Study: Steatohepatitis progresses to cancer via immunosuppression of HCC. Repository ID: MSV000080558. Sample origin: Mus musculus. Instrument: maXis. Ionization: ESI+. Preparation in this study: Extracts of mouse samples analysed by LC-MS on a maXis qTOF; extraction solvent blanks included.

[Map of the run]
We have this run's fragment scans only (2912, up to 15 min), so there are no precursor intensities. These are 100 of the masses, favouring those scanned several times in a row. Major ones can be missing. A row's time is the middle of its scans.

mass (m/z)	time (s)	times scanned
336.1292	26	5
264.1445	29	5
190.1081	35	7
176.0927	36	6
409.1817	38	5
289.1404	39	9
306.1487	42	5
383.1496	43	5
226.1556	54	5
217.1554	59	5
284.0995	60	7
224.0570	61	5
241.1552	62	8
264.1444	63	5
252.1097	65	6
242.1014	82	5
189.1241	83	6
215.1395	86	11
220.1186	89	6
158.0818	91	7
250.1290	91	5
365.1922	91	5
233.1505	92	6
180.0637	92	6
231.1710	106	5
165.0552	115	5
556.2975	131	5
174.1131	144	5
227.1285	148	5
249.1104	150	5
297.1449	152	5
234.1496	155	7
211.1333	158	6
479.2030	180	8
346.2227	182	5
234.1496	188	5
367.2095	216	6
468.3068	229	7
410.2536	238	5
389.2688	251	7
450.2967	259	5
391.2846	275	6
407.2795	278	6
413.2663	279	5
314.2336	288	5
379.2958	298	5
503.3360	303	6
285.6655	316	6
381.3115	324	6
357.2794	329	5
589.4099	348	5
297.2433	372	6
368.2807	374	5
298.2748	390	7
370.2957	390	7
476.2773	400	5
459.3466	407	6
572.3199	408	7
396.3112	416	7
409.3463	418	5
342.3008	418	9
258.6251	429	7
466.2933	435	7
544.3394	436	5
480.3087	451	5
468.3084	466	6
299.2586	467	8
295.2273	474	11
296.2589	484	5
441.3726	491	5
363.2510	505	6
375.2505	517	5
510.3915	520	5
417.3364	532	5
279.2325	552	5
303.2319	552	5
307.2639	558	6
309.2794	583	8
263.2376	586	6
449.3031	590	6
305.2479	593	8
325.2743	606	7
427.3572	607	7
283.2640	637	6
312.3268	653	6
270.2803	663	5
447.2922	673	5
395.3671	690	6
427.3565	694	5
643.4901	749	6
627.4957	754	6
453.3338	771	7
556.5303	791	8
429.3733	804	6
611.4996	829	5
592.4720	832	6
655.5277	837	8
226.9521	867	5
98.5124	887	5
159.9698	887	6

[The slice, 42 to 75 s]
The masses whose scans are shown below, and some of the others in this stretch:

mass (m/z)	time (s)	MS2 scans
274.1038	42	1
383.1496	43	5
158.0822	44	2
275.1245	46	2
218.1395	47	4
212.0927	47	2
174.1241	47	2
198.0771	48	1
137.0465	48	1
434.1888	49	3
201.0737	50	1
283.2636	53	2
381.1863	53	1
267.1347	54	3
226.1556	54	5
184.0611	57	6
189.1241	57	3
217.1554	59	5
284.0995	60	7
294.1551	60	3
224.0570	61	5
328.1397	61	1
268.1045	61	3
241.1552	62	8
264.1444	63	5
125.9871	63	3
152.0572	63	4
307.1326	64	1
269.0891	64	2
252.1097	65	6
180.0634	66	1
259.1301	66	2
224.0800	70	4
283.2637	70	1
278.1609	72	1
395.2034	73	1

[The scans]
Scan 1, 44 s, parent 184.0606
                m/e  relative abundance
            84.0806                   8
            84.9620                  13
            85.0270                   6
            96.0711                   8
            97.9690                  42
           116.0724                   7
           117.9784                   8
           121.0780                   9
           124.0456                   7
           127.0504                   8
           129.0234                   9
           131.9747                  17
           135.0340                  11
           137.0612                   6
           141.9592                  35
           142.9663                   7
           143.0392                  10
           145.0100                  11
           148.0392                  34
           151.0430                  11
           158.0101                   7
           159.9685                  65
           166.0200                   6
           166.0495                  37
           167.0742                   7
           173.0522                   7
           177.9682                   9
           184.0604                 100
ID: Ion formula probably C8H10NO4+.

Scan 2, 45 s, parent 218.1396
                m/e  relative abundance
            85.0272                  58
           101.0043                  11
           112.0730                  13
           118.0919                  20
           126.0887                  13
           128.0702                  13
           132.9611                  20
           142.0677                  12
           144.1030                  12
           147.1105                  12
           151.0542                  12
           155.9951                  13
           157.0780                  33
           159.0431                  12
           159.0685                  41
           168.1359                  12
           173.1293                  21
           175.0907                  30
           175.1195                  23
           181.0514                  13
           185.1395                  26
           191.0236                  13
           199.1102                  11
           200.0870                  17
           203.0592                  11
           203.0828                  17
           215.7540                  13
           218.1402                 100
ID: Ion formula probably C10H20NO4+.

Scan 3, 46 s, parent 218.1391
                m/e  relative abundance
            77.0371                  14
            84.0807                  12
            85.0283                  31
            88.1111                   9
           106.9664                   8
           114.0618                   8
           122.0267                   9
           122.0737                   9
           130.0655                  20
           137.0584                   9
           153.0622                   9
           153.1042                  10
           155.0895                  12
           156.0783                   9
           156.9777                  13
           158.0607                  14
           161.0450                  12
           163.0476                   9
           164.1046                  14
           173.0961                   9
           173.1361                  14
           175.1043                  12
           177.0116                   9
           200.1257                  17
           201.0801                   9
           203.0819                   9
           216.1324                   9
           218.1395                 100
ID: Composition C10H20NO4+; not identified further.

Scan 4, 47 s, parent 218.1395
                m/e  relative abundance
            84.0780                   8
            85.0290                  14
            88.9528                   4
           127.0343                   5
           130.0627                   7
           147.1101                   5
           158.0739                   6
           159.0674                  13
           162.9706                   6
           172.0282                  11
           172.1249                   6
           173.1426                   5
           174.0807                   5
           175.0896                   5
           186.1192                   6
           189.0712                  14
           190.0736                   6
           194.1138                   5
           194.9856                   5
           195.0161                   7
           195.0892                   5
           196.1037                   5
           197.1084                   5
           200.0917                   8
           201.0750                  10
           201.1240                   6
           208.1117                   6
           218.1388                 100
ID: Ion formula probably C10H20NO4+.

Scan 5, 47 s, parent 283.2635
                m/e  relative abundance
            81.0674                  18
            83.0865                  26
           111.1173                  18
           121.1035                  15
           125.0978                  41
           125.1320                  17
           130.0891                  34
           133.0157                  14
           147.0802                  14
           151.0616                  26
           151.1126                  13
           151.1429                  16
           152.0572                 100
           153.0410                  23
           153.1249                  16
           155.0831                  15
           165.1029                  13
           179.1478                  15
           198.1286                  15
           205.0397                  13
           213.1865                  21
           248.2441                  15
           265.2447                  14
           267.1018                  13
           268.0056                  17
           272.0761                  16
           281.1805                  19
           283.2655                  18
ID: Ion formula probably C18H35O2+. Much of the strong signal is not assigned to this ion.

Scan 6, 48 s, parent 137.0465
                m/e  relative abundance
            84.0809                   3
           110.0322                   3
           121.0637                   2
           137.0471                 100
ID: Ion formula probably C5H5N4O+. A better scan would help confirm this.

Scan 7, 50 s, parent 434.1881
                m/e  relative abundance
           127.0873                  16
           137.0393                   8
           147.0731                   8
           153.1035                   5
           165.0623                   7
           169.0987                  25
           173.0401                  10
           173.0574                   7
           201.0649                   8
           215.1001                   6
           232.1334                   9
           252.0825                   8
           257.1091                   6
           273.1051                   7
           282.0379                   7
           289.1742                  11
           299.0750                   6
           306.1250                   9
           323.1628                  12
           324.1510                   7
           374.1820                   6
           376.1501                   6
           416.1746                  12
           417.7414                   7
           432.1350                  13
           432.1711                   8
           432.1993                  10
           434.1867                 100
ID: Small ions: 153.1035 C8H13N2O+.

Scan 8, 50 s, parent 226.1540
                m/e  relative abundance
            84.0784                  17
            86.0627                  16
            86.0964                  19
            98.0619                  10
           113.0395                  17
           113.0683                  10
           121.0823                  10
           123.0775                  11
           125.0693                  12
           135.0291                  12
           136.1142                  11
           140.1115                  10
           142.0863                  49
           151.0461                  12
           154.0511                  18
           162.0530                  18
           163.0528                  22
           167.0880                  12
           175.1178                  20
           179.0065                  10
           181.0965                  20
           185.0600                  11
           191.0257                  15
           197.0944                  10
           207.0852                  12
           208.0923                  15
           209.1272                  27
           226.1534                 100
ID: Ion formula probably C11H20N3O2+. A better scan would help confirm this.

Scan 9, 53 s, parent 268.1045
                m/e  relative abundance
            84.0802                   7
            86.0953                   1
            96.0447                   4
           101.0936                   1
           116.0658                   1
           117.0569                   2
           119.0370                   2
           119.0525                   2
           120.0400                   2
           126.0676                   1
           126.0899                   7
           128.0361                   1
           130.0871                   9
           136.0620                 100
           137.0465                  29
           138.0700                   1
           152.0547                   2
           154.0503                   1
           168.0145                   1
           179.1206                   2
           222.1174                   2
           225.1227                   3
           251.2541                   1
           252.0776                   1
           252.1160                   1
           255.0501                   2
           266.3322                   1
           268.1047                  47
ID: Likely Adenosine, Nc1ncnc2c1ncn2C1OC(CO)C(O)C1O (C10H13N5O4, [M+H]+). Likely class: Purine nucleosides.
Annotated peaks: m/z 268.1047 C10H14N5O4+ precursor; m/z 137.0465 C5H5N4O+ (loss of C5H9NO3); m/z 136.0620 C5H6N5+ protonated adenine; m/z 130.0871 C6H12NO2+ (loss of C4H2N4O2); m/z 96.0447 C5H6NO+ (loss of C5H8N4O3); m/z 84.0802 C5H10N+ (loss of C5H4N4O4)
Chance of each structure for C10H13N5O4 [M+H]+: Adenosine, Nc1ncnc2c1ncn2C1OC(CO)C(O)C1O (0.75); something else (0.25)

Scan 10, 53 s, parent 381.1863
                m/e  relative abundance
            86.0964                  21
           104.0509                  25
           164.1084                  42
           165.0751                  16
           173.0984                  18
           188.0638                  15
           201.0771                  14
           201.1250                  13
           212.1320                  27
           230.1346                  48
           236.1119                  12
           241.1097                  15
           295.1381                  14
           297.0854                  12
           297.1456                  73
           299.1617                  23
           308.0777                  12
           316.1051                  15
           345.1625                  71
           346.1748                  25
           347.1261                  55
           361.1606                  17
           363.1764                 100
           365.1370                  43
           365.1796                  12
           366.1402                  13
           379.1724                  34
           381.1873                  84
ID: Ion formula probably C15H29N2O9+.

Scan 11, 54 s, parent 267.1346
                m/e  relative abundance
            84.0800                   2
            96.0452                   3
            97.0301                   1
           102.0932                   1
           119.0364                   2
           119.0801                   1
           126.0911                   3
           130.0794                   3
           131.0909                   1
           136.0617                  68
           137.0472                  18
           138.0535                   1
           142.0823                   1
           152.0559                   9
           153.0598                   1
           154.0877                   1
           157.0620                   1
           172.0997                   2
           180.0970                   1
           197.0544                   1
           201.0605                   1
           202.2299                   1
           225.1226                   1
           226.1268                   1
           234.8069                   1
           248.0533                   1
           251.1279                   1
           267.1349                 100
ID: Tentative formulas, best first: C13H19N2O4+, score 0.32.

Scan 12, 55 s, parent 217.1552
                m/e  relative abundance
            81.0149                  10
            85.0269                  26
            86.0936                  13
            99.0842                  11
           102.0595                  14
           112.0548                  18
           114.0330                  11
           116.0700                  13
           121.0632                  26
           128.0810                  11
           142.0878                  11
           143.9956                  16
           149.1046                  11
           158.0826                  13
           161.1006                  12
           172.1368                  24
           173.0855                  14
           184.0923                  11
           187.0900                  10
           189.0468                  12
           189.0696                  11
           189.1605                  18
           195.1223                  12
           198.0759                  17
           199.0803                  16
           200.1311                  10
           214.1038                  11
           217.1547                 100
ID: Ion formula probably C10H21N2O3+. A better scan would help confirm this. Much of the strong signal is not assigned to this ion.

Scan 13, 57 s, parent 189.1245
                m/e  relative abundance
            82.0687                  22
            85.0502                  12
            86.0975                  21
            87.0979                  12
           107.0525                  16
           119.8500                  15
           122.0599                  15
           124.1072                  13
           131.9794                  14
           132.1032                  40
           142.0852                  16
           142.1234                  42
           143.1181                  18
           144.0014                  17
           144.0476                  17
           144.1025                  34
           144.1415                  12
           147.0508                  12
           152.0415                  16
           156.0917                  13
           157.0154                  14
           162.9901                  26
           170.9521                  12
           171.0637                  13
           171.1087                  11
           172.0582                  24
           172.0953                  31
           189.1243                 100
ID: C8H17N2O3+; most likely C8H16N2O3 as [M+H]+. No structure assigned.

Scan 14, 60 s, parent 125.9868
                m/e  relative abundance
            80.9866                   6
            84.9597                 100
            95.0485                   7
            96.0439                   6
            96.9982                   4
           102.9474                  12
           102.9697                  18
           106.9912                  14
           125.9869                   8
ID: Ion formula probably C3H6Cl2N+. A better scan would help confirm this.
Annotated peaks: m/z 125.9869 C3H6Cl2N+ precursor; m/z 84.9597 CH3Cl2+ (loss of C2H3N)

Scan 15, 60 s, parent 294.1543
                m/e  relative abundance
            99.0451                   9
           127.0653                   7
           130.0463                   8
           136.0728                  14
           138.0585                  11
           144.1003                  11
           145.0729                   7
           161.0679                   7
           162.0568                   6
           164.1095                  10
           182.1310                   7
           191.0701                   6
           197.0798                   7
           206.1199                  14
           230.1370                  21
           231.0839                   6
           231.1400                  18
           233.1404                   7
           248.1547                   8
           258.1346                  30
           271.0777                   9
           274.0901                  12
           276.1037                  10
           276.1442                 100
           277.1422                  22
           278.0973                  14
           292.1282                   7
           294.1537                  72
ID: Composition C12H24NO7+; not identified further. A better scan would help confirm this.

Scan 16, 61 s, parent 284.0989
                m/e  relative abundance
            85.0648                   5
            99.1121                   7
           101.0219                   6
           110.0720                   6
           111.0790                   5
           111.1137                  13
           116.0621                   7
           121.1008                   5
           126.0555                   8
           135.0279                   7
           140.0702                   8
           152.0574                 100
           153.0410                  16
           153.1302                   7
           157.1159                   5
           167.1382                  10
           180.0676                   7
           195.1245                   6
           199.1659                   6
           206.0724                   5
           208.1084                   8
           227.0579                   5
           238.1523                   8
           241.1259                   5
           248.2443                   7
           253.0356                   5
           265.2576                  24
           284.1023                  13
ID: C10H14N5O5+; most likely C10H13N5O5 as [M+H]+. No structure assigned.
Annotated peaks: m/z 284.1023 C10H14N5O5+ precursor; m/z 153.0410 C5H5N4O2+ (loss of C5H9NO3); m/z 152.0574 C5H6N5O+ (loss of C5H8O4); m/z 140.0702 C7H10NO2+ (loss of C3H4N4O3); m/z 126.0555 C6H8NO2+ (loss of C4H6N4O3); m/z 110.0720 C5H8N3+ (loss of C5H6N2O5); m/z 85.0648 C5H9O+ (loss of C5H5N5O4)

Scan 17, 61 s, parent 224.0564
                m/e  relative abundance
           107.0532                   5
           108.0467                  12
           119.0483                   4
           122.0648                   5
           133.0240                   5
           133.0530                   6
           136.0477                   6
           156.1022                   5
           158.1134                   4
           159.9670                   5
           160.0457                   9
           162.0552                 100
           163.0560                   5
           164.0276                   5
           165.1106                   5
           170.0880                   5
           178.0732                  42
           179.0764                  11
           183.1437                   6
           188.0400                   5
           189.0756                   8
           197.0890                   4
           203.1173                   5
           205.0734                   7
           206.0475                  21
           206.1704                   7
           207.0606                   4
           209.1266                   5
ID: Ion formula probably C10H10NO5+.
Annotated peaks: m/z 162.0552 C9H8NO2+ (loss of CH2O3); m/z 119.0483 C8H7O+ (loss of C2H3NO4)

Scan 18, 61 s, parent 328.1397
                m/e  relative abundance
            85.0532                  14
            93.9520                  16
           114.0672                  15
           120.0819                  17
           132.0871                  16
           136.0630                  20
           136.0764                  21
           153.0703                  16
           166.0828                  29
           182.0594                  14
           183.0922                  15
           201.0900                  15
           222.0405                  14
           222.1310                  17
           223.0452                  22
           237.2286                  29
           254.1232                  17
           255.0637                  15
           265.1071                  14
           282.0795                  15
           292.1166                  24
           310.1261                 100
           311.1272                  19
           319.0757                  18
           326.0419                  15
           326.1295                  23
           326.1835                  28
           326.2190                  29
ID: Small ions: 136.0764 C8H10NO+, 120.0819 C8H10N+.

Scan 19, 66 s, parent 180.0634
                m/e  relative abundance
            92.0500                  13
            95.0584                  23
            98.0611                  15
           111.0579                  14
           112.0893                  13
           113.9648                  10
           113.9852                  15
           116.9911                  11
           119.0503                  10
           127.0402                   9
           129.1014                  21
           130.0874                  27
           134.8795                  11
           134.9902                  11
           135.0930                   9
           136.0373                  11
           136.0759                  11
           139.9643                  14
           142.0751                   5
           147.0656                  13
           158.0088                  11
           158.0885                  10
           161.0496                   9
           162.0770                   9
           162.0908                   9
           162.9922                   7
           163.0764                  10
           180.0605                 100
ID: Small ions: 98.0611 C5H8NO+.

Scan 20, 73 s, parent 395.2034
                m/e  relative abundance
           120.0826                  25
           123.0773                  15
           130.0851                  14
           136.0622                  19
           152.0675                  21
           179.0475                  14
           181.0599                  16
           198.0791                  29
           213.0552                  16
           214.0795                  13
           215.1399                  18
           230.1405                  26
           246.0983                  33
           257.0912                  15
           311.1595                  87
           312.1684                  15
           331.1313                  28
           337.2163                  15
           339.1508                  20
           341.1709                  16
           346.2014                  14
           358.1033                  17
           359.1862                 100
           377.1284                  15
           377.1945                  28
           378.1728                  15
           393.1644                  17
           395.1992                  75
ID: Precursor loses H2O to 377.1945, 3 H2O to 341.1709, C6H12O6 to 215.1399.

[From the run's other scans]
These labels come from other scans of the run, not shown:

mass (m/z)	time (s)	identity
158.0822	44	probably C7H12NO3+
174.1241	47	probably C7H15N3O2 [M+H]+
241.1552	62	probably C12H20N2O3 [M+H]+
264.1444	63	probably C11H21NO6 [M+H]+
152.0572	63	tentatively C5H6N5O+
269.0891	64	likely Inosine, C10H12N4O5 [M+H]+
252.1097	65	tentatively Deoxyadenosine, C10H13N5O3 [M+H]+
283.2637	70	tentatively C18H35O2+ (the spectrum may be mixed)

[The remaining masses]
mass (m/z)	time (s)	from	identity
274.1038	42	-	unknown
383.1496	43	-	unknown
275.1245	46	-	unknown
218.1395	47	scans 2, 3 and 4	tentatively C10H20NO4+
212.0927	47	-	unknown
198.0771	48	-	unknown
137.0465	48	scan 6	tentatively C5H5N4O+
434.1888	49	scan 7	unknown
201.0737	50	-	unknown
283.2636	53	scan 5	tentatively C18H35O2+ (the spectrum may be mixed)
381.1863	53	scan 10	tentatively C15H29N2O9+
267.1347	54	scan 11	unknown
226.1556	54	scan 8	tentatively C11H20N3O2+
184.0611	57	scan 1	tentatively C8H10NO4+
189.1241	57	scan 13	probably C8H16N2O3 [M+H]+
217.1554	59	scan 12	tentatively C10H21N2O3+ (the spectrum may be mixed)
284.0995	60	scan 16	probably C10H13N5O5 [M+H]+
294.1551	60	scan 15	probably C12H24NO7+
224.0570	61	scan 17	tentatively C10H10NO5+
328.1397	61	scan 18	unknown
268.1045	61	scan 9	likely Adenosine, C10H13N5O4 [M+H]+
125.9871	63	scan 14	tentatively C3H6Cl2N+
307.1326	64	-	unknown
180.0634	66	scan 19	unknown
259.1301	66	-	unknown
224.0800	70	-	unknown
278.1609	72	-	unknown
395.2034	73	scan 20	unknown